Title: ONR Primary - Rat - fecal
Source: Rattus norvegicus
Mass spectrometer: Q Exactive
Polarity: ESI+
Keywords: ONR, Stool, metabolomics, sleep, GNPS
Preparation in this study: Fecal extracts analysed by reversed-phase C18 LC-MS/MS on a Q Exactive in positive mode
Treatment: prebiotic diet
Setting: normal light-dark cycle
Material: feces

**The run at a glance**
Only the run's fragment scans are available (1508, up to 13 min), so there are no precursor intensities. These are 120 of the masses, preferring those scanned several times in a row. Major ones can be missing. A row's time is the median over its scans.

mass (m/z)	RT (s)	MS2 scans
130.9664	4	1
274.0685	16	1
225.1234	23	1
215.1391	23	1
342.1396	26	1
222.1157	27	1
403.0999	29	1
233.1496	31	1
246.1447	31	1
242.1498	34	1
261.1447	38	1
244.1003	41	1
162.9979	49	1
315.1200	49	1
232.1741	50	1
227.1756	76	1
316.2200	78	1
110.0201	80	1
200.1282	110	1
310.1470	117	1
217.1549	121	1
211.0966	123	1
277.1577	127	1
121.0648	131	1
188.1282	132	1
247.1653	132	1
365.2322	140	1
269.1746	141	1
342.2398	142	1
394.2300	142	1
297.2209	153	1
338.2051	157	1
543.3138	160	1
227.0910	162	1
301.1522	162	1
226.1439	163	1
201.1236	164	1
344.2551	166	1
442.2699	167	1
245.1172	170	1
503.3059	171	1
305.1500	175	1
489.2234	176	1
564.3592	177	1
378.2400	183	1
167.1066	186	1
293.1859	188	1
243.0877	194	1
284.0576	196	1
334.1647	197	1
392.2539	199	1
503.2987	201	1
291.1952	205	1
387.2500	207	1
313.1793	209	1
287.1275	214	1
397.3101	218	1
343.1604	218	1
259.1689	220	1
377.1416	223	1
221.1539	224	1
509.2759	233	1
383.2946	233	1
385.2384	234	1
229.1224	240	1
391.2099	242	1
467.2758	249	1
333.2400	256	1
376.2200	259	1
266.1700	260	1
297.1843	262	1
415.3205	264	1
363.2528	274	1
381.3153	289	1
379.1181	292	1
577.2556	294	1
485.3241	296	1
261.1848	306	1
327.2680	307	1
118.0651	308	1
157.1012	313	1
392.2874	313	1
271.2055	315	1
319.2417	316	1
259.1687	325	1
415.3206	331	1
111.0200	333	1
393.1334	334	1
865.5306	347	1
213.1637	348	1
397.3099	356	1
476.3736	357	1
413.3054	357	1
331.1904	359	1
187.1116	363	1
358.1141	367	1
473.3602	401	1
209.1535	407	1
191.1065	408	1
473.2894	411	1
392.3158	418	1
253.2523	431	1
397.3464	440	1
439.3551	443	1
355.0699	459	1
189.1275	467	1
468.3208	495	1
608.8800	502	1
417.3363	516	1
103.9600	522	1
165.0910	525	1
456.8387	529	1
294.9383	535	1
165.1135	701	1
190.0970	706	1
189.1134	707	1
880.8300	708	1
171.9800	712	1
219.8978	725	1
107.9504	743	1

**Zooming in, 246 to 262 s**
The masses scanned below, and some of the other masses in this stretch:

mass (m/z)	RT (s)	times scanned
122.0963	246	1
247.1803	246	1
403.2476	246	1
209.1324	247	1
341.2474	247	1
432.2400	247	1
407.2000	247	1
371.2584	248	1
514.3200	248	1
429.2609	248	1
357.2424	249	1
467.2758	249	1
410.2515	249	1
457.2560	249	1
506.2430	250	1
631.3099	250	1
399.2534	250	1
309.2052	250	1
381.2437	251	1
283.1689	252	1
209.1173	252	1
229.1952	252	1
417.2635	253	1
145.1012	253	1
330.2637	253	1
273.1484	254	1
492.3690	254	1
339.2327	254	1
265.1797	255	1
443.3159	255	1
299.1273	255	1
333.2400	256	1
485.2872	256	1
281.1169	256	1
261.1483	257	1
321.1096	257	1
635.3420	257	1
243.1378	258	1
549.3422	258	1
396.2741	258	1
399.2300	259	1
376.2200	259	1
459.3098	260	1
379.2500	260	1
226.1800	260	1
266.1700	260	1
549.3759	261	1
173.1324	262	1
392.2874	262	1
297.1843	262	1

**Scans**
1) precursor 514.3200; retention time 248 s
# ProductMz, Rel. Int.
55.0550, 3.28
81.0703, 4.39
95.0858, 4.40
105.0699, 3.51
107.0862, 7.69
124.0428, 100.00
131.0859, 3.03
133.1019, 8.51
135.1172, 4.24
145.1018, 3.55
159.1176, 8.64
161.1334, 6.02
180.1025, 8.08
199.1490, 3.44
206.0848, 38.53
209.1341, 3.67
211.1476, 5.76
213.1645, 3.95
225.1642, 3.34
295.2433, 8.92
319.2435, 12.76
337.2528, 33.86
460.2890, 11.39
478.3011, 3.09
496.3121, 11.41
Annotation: Tentatively CC(CCC(=O)NCCS(C)(=O)=O)C1CCC2C3C(O)CC4CC(O)CCC4(C)C3CC(O)C12C or a related isomer (C27H47NO6S, [M+H]+). Estimated probability 0.52. Likely class: Steroids and steroid derivatives.
Candidates for C27H47NO6S [M+H]+, with the chance of each:
25% CC(CCC(=O)NCCS(C)(=O)=O)C1CCC2C3C(O)CC4CC(O)CCC4(C)C3CC(O)C12C
6% CC(CCC(=O)NCCS(C)(=O)=O)C1CCC2C3C(O)C(O)C4CC(O)CCC4(C)C3CCC12C (in silico)
69% none of these
Fragment ions:
460.2890 C27H42NO3S+ (loss of 3 H2O)
337.2528 C24H33O+
319.2435 C24H31+
211.1476 C16H19+
206.0848 C8H16NO3S+
180.1025 C10H14NO2+
161.1334 C12H17+
159.1176 C12H15+
135.1172 C10H15+
133.1019 C10H13+
124.0428 C3H10NO2S+
107.0862 C8H11+
95.0858 C7H11+
81.0703 C6H9+

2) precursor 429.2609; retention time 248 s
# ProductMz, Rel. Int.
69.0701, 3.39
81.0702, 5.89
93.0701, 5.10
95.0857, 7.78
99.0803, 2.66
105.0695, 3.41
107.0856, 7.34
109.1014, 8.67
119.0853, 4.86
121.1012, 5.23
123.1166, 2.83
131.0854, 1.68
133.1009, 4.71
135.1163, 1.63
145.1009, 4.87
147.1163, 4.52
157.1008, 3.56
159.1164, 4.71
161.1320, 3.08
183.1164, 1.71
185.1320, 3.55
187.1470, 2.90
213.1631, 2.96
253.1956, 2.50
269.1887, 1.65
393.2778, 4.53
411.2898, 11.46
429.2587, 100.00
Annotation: Small ions: 145.1009 C11H13+, 133.1009 C10H13+, 131.0854 C10H11+, 123.1166 C9H15+, 121.1012 C9H13+, 119.0853 C9H11+, 109.1014 C8H13+, 107.0856 C8H11+, 105.0695 C8H9+, 99.0803 C6H11O+, 95.0857 C7H11+, 93.0701 C7H9+, 81.0702 C6H9+, 69.0701 C5H9+.

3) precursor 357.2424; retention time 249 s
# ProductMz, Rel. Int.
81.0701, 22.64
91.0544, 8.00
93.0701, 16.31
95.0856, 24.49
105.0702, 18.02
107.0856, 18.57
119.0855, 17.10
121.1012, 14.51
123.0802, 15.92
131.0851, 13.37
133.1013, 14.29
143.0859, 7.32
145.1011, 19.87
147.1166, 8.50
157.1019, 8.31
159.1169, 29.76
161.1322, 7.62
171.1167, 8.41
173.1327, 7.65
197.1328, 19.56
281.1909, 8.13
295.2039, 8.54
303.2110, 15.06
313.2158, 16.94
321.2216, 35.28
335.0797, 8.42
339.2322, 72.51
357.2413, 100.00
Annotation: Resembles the [M+H-H2O]+ spectrum of Gitoxigenin (CC12CCC(O)CC1CCC1C2CCC2(C)C(C3=CC(=O)OC3)C(O)CC12O, m/z 373.2373); the precursor differs by -O. That gives C23H33O3+. Treat the relationship as a lead only.
Fragment ions:
357.2413 precursor
339.2322 C23H31O2+ (loss of H2O)
321.2216 C23H29O+ (loss of 2 H2O)
303.2110 C23H27+ (loss of 3 H2O)
197.1328 C15H17+ (loss of C8H16O3)
173.1327 C13H17+ (loss of C10H16O3)
171.1167 C13H15+ (loss of C10H18O3)
161.1322 C12H17+ (loss of C11H16O3)
159.1169 C12H15+ (loss of C11H18O3)
157.1019 C12H13+
147.1166 C11H15+
145.1011 C11H13+
143.0859 C11H11+
133.1013 C10H13+
131.0851 C10H11+
123.0802 C8H11O+
121.1012 C9H13+
119.0855 C9H11+
107.0856 C8H11+
105.0702 C8H9+
95.0856 C7H11+
93.0701 C7H9+
91.0544 C7H7+
81.0701 C6H9+

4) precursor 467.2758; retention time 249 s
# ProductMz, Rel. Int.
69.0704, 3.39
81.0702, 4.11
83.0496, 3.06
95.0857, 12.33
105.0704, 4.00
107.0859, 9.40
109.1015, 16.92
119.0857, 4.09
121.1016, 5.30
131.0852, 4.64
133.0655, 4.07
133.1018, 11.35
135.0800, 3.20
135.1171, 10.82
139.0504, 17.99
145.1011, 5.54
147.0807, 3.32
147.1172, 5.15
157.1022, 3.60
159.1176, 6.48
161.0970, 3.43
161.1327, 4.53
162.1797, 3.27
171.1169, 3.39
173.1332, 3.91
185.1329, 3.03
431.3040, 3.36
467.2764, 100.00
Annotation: Ion formula probably C27H40NaO5+. This ion alone may not settle the call. Estimated probability 0.68.
Fragment ions:
467.2764 precursor
185.1329 C14H17+
173.1332 C13H17+
171.1169 C13H15+
161.1327 C12H17+
161.0970 C11H13O+
159.1176 C12H15+
157.1022 C12H13+
147.1172 C11H15+
147.0807 C10H11O+
145.1011 C11H13+
135.1171 C10H15+
135.0800 C9H11O+
133.1018 C10H13+
133.0655 C9H9O+
131.0852 C10H11+
121.1016 C9H13+
119.0857 C9H11+
109.1015 C8H13+
107.0859 C8H11+
105.0704 C8H9+
95.0857 C7H11+
83.0496 C5H7O+
81.0702 C6H9+
69.0704 C5H9+

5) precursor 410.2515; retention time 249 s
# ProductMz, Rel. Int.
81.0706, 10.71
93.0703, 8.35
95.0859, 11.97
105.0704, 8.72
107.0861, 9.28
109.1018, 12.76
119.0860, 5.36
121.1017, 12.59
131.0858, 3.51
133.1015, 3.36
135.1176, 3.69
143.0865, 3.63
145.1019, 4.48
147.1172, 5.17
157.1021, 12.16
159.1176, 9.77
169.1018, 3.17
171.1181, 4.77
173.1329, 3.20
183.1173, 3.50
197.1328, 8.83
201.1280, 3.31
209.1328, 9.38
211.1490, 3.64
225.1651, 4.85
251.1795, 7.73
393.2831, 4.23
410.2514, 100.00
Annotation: Small ions: 173.1329 C13H17+, 169.1018 C13H13+, 159.1176 C12H15+, 147.1172 C11H15+, 145.1019 C11H13+, 135.1176 C10H15+, 133.1015 C10H13+, 131.0858 C10H11+, 121.1017 C9H13+, 119.0860 C9H11+, 109.1018 C8H13+, 107.0861 C8H11+, 105.0704 C8H9+, 95.0859 C7H11+, 93.0703 C7H9+, 81.0706 C6H9+.

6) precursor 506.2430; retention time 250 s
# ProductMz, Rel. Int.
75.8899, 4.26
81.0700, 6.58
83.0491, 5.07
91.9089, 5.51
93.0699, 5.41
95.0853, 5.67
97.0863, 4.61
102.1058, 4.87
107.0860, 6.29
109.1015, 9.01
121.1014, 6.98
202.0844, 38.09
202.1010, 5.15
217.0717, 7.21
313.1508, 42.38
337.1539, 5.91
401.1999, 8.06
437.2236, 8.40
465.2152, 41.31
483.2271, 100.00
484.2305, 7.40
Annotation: Small ions: 121.1014 C9H13+, 109.1015 C8H13+, 107.0860 C8H11+, 95.0853 C7H11+, 93.0699 C7H9+, 83.0491 C5H7O+, 81.0700 C6H9+.

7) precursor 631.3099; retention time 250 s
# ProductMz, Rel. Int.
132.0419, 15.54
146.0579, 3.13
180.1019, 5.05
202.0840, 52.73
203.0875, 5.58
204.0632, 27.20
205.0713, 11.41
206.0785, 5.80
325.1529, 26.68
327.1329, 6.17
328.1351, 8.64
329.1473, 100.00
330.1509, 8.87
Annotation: Ion formula probably C33H44N4NaO7+. Estimated probability 0.51.
Candidates for C33H44N4O7 [M+Na]+, with the chance of each:
25% CCC1=C(C)C(Cc2[nH]c(Cc3[nH]c(CC4NC(=O)C(C)=C4CCO)c(C)c3CCC(=O)O)c(CCC(=O)O)c2C)NC1=O
75% none of these
Fragment ions:
329.1473 C16H22N2NaO4+
327.1329 C16H20N2NaO4+
325.1529 C17H22N2NaO3+
206.0785 C9H13NNaO3+
205.0713 C8H13O6+
204.0632 C9H11NNaO3+
202.0840 C10H13NNaO2+
180.1019 C10H14NO2+
132.0419 C6H7NNaO+

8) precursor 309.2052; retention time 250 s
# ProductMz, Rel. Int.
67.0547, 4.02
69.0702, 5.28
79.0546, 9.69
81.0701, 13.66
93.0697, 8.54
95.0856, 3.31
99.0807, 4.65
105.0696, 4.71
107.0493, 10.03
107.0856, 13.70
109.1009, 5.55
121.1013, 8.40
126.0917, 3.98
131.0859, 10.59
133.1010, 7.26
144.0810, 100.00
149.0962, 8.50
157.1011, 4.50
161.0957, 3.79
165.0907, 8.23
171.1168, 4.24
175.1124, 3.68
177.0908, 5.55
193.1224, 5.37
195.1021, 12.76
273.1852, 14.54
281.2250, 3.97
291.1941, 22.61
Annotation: Ion formula C18H29O4+; adduct and structure open.

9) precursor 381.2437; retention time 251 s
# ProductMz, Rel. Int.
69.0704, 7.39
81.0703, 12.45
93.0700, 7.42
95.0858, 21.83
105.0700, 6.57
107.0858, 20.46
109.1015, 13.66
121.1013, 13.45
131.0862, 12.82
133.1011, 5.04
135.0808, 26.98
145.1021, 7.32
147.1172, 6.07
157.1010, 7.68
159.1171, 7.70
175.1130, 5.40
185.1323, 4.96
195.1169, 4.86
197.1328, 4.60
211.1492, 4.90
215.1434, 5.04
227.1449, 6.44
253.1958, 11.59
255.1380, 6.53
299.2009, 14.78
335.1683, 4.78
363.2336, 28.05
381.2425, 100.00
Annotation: Ion formula probably C25H33O3+. Estimated probability 0.88.
Fragment ions:
381.2425 precursor
363.2336 C25H31O2+ (loss of H2O)
299.2009 C20H27O2+ (loss of C5H6O)
255.1380 C17H19O2+ (loss of C8H14O)
253.1958 C19H25+ (loss of C6H8O3)
215.1434 C15H19O+ (loss of C10H14O2)
211.1492 C16H19+ (loss of C9H14O3)
197.1328 C15H17+ (loss of C10H16O3)
195.1169 C15H15+ (loss of C10H18O3)
185.1323 C14H17+ (loss of C11H16O3)
159.1171 C12H15+
157.1010 C12H13+
147.1172 C11H15+
145.1021 C11H13+
135.0808 C9H11O+
133.1011 C10H13+
131.0862 C10H11+
121.1013 C9H13+
109.1015 C8H13+
107.0858 C8H11+
105.0700 C8H9+
95.0858 C7H11+
93.0700 C7H9+
81.0703 C6H9+
69.0704 C5H9+

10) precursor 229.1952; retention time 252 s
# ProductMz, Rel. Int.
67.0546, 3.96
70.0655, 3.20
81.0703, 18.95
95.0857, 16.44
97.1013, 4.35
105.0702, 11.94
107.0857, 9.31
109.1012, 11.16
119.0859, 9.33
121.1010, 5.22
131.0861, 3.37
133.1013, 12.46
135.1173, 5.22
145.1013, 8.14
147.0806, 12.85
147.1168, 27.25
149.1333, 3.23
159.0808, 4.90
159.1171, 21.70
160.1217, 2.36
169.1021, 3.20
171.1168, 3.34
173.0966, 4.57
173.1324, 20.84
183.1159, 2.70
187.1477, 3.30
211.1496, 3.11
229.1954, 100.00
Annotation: Losses from the precursor: C3H6 to 187.1477, C4H8 to 173.1324. Small ions: 173.1324 C13H17+, 171.1168 C13H15+, 159.1171 C12H15+, 149.1333 C11H17+, 147.1168 C11H15+, 145.1013 C11H13+, 135.1173 C10H15+, 133.1013 C10H13+, 131.0861 C10H11+, 121.1010 C9H13+, 119.0859 C9H11+, 109.1012 C8H13+, 107.0857 C8H11+, 105.0702 C8H9+, 97.1013 C7H13+, 95.0857 C7H11+, 81.0703 C6H9+, 67.0546 C5H7+.

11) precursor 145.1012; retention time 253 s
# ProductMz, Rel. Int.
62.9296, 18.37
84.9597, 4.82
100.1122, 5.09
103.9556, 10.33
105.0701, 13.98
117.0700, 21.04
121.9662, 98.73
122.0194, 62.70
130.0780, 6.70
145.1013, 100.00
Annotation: Ion formula probably C11H13+. May be an in-source fragment. Much of the strong signal is not assigned to this ion.

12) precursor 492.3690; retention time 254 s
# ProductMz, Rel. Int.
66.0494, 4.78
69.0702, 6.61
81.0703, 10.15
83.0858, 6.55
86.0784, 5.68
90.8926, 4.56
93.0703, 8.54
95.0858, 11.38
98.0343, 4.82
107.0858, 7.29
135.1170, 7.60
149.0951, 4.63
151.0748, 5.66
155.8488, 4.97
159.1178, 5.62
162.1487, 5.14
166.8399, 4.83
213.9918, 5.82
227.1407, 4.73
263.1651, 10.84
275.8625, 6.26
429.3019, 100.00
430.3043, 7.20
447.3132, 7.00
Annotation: Ion formula probably C29H50NO5+. This scan alone may not settle the call. Estimated probability 0.89.
Fragment ions:
429.3019 C27H41O4+
263.1651 C16H23O3+
162.1487 C8H20NO2+
159.1178 C12H15+
151.0748 C9H11O2+
135.1170 C10H15+
107.0858 C8H11+
95.0858 C7H11+
93.0703 C7H9+
83.0858 C6H11+
81.0703 C6H9+
69.0702 C5H9+

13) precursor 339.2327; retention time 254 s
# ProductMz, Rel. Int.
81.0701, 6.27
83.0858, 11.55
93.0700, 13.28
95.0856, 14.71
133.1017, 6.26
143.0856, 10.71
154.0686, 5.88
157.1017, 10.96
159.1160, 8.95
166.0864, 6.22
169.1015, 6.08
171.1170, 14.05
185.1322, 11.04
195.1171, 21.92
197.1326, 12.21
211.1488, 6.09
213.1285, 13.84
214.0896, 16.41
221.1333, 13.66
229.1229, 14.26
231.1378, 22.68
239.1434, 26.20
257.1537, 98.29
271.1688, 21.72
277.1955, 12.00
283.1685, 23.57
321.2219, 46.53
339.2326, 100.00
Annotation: Ion formula probably C23H31O2+. Estimated probability 0.81.
Fragment ions:
339.2326 precursor
321.2219 C23H29O+ (loss of H2O)
277.1955 C21H25+ (loss of C2H6O2)
271.1688 C18H23O2+ (loss of C5H8)
257.1537 C17H21O2+ (loss of C6H10)
239.1434 C17H19O+ (loss of C6H12O)
231.1378 C15H19O2+ (loss of C8H12)
229.1229 C15H17O2+ (loss of C8H14)
221.1333 C17H17+ (loss of C6H14O2)
213.1285 C15H17O+ (loss of C8H14O)
211.1488 C16H19+ (loss of C7H12O2)
197.1326 C15H17+ (loss of C8H14O2)
195.1171 C15H15+ (loss of C8H16O2)
185.1322 C14H17+ (loss of C9H14O2)
171.1170 C13H15+ (loss of C10H16O2)
169.1015 C13H13+ (loss of C10H18O2)
157.1017 C12H13+ (loss of C11H18O2)
143.0856 C11H11+ (loss of C12H20O2)
133.1017 C10H13+
95.0856 C7H11+
93.0700 C7H9+
83.0858 C6H11+
81.0701 C6H9+

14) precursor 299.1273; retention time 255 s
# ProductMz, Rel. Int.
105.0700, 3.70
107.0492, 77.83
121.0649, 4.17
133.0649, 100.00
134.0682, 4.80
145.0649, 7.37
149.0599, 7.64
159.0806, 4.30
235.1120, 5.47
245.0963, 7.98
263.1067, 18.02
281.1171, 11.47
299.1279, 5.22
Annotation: Neutral formula C18H18O4 ([M+H]+); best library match Enterolactone, SMILES O=C1OCC(Cc2cccc(O)c2)C1Cc1cccc(O)c1. (Lignans, neolignans and related compounds > Furanoid lignans).
Fragment ions:
299.1279 precursor
281.1171 C18H17O3+ (loss of H2O)
263.1067 C18H15O2+ (loss of 2 H2O)
245.0963 C18H13O+ (loss of 3 H2O)
235.1120 C17H15O+ (loss of CH2O2 + H2O)
159.0806 C11H11O+ (loss of C7H8O3)
149.0599 C9H9O2+ (loss of C9H10O2)
145.0649 C10H9O+ (loss of C8H10O3)
133.0649 C9H9O+ (loss of C9H10O3)
121.0649 C8H9O+ (loss of C10H10O3)
107.0492 C7H7O+ from *Cc1cccc(O)c1
105.0700 C8H9+ (loss of C10H10O4)

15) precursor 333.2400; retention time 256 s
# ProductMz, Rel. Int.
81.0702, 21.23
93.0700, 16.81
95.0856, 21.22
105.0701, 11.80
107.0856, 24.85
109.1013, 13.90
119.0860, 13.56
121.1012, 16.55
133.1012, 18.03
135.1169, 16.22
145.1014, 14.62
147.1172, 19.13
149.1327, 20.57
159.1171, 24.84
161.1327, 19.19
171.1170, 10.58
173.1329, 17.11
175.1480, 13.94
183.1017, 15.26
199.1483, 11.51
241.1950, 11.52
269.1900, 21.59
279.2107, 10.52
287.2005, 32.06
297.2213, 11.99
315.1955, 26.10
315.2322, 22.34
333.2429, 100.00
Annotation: Small ions: 149.1327 C11H17+, 135.1169 C10H15+, 133.1012 C10H13+, 121.1012 C9H13+, 119.0860 C9H11+, 109.1013 C8H13+, 107.0856 C8H11+, 105.0701 C8H9+, 95.0856 C7H11+, 93.0700 C7H9+, 81.0702 C6H9+.

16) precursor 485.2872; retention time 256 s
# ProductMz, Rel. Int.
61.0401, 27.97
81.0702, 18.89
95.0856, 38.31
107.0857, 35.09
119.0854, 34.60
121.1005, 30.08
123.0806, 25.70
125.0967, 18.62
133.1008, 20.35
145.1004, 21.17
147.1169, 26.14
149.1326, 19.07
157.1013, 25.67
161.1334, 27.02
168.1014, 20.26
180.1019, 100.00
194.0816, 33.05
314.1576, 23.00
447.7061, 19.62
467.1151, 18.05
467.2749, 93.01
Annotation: Small ions: 157.1013 C12H13+, 149.1326 C11H17+, 147.1169 C11H15+, 133.1008 C10H13+, 125.0967 C8H13O+, 123.0806 C8H11O+, 119.0854 C9H11+, 107.0857 C8H11+, 95.0856 C7H11+, 81.0702 C6H9+. Formula candidates: C24H41N2O8+, score 0.12.

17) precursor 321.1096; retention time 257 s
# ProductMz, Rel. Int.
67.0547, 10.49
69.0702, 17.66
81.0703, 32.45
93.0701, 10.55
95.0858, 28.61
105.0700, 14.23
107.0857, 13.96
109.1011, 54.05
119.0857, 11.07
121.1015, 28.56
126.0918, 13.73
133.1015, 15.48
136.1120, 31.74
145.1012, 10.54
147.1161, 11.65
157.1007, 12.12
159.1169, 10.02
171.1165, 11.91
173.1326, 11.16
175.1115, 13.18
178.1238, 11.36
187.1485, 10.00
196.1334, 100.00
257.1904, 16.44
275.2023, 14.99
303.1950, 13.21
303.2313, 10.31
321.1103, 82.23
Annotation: Elutes with scan 14, and the two masses fit one molecule, C18H18O4, as [M+H]+ there and [M+Na]+ here. So this ion is probably C18H18NaO4+.
Fragment ions:
321.1103 precursor
175.1115 C12H15O+ (loss of C6H3NaO3)
171.1165 C13H15+ (loss of C5H3NaO4)
159.1169 C12H15+ (loss of C6H3NaO4)
157.1007 C12H13+ (loss of C6H5NaO4)
147.1161 C11H15+ (loss of C7H3NaO4)
145.1012 C11H13+ (loss of C7H5NaO4)
133.1015 C10H13+ (loss of C8H5NaO4)
121.1015 C9H13+
119.0857 C9H11+
109.1011 C8H13+
107.0857 C8H11+
105.0700 C8H9+
95.0858 C7H11+
93.0701 C7H9+
81.0703 C6H9+
69.0702 C5H9+
67.0547 C5H7+

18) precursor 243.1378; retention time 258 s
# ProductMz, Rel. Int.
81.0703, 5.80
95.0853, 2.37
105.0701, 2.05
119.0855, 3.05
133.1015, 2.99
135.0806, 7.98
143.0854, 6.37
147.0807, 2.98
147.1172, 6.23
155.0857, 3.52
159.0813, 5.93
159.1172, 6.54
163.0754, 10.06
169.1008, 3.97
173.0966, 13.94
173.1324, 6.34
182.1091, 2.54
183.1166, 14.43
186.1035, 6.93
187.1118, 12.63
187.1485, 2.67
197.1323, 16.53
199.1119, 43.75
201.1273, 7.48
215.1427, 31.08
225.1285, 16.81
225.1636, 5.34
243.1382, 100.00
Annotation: Ion formula C16H19O2+; adduct and structure open. Estimated probability 1.00.
Fragment ions:
243.1382 precursor
225.1285 C16H17O+ (loss of H2O)
215.1427 C15H19O+ (loss of CO)
201.1273 C14H17O+ (loss of C2H2O)
199.1119 C14H15O+ (loss of C2H4O)
197.1323 C15H17+ (loss of CH2O2)
187.1485 C14H19+ (loss of C2O2)
187.1118 C13H15O+ (loss of C3H4O)
186.1035 C13H14O+•
183.1166 C14H15+ (loss of C2H4O2)
173.1324 C13H17+ (loss of C3H2O2)
173.0966 C12H13O+ (loss of C4H6O)
169.1008 C13H13+ (loss of C3H6O2)
163.0754 C10H11O2+ (loss of C6H8)
159.1172 C12H15+ (loss of C4H4O2)
159.0813 C11H11O+ (loss of C5H8O)
155.0857 C12H11+ (loss of C4H8O2)
147.1172 C11H15+ (loss of C5H4O2)
147.0807 C10H11O+ (loss of C6H8O)
143.0854 C11H11+ (loss of C5H8O2)
135.0806 C9H11O+ (loss of C7H8O)
133.1015 C10H13+ (loss of C6H6O2)
119.0855 C9H11+ (loss of C7H8O2)
105.0701 C8H9+ (loss of C8H10O2)
95.0853 C7H11+ (loss of C9H8O2)
81.0703 C6H9+ (loss of C10H10O2)

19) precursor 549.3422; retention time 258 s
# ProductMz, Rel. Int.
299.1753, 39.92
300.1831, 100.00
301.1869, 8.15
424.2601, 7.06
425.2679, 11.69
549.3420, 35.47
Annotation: Ion formula probably C32H45N4O4+. This scan alone may not settle the call. Estimated probability 0.79.
Fragment ions:
549.3420 precursor
424.2601 C25H34N3O3+ (loss of C7H11NO)
300.1831 C18H24N2O2+•
299.1753 C18H23N2O2+

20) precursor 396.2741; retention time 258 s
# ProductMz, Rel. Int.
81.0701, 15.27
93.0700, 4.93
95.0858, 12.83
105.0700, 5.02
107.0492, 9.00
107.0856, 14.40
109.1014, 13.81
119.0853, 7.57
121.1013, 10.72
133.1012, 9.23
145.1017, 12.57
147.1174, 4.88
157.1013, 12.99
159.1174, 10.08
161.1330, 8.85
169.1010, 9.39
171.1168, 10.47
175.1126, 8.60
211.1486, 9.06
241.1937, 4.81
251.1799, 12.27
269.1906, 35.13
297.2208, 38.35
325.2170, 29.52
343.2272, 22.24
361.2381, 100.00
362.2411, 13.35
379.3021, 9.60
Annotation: Likely formula C22H34O5 ([M+NH4]+, ion C22H38NO5+). Estimated probability 0.98. Likely class: Steroids and steroid derivatives.
Fragment ions:
361.2381 C22H33O4+ (loss of H2O + NH3)
343.2272 C22H31O3+ (loss of 2 H2O + NH3)
325.2170 C22H29O2+
297.2208 C21H29O+
269.1906 C19H25O+
251.1799 C19H23+
211.1486 C16H19+
175.1126 C12H15O+
171.1168 C13H15+
169.1010 C13H13+
161.1330 C12H17+
159.1174 C12H15+
157.1013 C12H13+
147.1174 C11H15+
145.1017 C11H13+
133.1012 C10H13+
121.1013 C9H13+
119.0853 C9H11+
109.1014 C8H13+
107.0856 C8H11+
107.0492 C7H7O+
105.0700 C8H9+
95.0858 C7H11+
93.0700 C7H9+
81.0701 C6H9+

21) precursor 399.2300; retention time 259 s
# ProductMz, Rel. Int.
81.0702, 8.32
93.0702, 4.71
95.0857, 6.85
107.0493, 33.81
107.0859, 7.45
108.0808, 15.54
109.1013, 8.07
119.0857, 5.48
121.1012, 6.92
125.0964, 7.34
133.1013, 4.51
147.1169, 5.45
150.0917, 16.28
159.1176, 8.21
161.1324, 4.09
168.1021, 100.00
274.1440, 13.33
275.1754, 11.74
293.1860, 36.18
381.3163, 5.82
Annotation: Likely formula C23H30N2O4 ([M+H]+, ion C23H31N2O4+). Estimated probability 0.81.
Fragment ions:
293.1860 C16H25N2O3+ (loss of C7H6O)
275.1754 C16H23N2O2+ (loss of C7H8O2)
274.1440 C16H20NO3+ (loss of C7H11NO)
168.1021 C9H14NO2+
161.1324 C12H17+
159.1176 C12H15+
150.0917 C9H12NO+
147.1169 C11H15+
133.1013 C10H13+
125.0964 C8H13O+
121.1012 C9H13+
119.0857 C9H11+
109.1013 C8H13+
108.0808 C7H10N+
107.0859 C8H11+
107.0493 C7H7O+
95.0857 C7H11+
93.0702 C7H9+
81.0702 C6H9+

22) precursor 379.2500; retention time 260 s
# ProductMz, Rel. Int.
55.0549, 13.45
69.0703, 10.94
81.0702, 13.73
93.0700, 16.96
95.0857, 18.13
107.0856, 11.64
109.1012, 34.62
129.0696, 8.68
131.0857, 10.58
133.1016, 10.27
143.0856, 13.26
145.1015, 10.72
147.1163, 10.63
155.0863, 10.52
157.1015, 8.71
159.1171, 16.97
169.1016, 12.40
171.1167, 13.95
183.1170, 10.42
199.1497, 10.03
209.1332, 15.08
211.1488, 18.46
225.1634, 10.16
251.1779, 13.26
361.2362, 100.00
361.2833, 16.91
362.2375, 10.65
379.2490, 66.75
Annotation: Small ions: 171.1167 C13H15+, 169.1016 C13H13+, 159.1171 C12H15+, 157.1015 C12H13+, 155.0863 C12H11+, 145.1015 C11H13+, 143.0856 C11H11+, 133.1016 C10H13+, 131.0857 C10H11+, 129.0696 C10H9+, 109.1012 C8H13+, 107.0856 C8H11+, 95.0857 C7H11+, 93.0700 C7H9+, 81.0702 C6H9+, 69.0703 C5H9+, 55.0549 C4H7+.

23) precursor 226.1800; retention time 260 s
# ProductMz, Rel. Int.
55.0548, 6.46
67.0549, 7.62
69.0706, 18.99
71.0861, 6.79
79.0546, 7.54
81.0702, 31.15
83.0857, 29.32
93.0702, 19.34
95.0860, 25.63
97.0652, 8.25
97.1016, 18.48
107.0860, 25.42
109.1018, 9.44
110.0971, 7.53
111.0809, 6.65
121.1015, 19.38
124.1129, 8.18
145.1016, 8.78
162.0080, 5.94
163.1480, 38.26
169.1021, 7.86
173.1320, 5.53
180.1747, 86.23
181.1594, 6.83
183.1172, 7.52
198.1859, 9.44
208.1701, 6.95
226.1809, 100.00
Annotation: Ion formula C13H24NO2+; adduct and structure open. Estimated probability 1.00.
Candidates, with the chance of each:
9% 13-amino-13-oxotridecanoic acid, NC(=O)CCCCCCCCCCCC(=O)O as [M+H-H2O]+ (in silico)
3% azacyclotetradecane-2,14-dione, O=C1CCCCCCCCCCCC(=O)N1 as [M+H]+
3% 12-(methylamino)-12-oxododecanoic acid, CNC(=O)CCCCCCCCCCC(=O)O as [M+H-H2O]+
85% none of these
Fragment ions:
226.1809 precursor
208.1701 C13H22NO+ (loss of H2O)
198.1859 C12H24NO+ (loss of CO)
181.1594 C12H21O+ (loss of CH3NO)
180.1747 C12H22N+ (loss of CH2O2)
173.1320 C13H17+ (loss of 2 H2O + NH3)
163.1480 C12H19+ (loss of CH5NO2)
145.1016 C11H13+
124.1129 C8H14N+ (loss of C5H10O2)
121.1015 C9H13+ (loss of C4H11NO2)
111.0809 C7H11O+ (loss of C6H13NO)
110.0971 C7H12N+ (loss of C6H12O2)
109.1018 C8H13+ (loss of C5H11NO2)
107.0860 C8H11+ (loss of C5H13NO2)
97.1016 C7H13+ (loss of C6H11NO2)
97.0652 C6H9O+ (loss of C7H15NO)
95.0860 C7H11+ (loss of C6H13NO2)
93.0702 C7H9+ (loss of C6H15NO2)
83.0857 C6H11+ (loss of C7H13NO2)
81.0702 C6H9+ (loss of C7H15NO2)
79.0546 C6H7+ (loss of C7H17NO2)
71.0861 C5H11+ (loss of C8H13NO2)
69.0706 C5H9+ (loss of C8H15NO2)
67.0549 C5H7+ (loss of C8H17NO2)
55.0548 C4H7+ (loss of C9H17NO2)

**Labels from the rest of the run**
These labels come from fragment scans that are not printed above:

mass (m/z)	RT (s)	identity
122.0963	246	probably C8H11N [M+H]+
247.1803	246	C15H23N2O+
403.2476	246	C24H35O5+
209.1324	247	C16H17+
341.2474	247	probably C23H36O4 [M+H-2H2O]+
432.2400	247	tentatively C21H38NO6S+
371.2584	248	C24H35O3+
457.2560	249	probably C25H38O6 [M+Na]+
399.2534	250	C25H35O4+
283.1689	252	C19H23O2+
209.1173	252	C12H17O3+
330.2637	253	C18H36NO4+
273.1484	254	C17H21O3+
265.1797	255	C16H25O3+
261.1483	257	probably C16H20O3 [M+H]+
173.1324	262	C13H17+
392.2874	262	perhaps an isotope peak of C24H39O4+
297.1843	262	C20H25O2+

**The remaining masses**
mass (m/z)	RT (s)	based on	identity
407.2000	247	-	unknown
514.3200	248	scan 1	tentatively CC(CCC(=O)NCCS(C)(=O)=O)C1CCC2C3C(O)CC4CC(O)CCC4(C)C3CC(O)C12C or an isomer, C27H47NO6S [M+H]+
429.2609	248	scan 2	unknown
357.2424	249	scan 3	C23H33O3+
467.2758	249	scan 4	tentatively C27H40NaO5+
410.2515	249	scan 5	unknown
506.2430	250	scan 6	unknown
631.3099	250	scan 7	tentatively C33H44N4NaO7+
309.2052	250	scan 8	probably C18H29O4+
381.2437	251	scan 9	tentatively C25H33O3+
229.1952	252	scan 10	unknown
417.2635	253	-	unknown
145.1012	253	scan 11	tentatively C11H13+ (the spectrum may be mixed)
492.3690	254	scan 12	tentatively C29H50NO5+
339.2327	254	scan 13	tentatively C23H31O2+
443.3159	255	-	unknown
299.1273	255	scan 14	putatively Enterolactone, C18H18O4 [M+H]+
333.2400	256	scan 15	unknown
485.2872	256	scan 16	unknown
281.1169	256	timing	probably [M+H-H2O]+ of the molecule that gives 299.1273 (putatively Enterolactone)
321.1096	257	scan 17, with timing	probably [M+Na]+ of the molecule that gives 299.1273 (putatively Enterolactone)
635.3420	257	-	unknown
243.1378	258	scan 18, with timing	probably [M+H-H2O]+ of the molecule that gives 261.1483 (C16H20O3)
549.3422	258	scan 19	tentatively C32H45N4O4+
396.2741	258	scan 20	probably C22H34O5 [M+NH4]+
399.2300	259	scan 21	probably C23H30N2O4 [M+H]+
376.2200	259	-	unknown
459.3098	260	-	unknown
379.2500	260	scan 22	unknown
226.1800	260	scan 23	C13H24NO2+
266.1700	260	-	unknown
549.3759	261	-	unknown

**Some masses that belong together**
- At 255 s, 3 masses probably come from one molecule, putatively Enterolactone (C18H18O4): 299.1273 [M+H]+, 321.1096 [M+Na]+ and 281.1169 [M+H-H2O]+.
- At 257 s, 2 masses probably come from one molecule, C16H20O3: 261.1483 [M+H]+ and 243.1378 [M+H-H2O]+.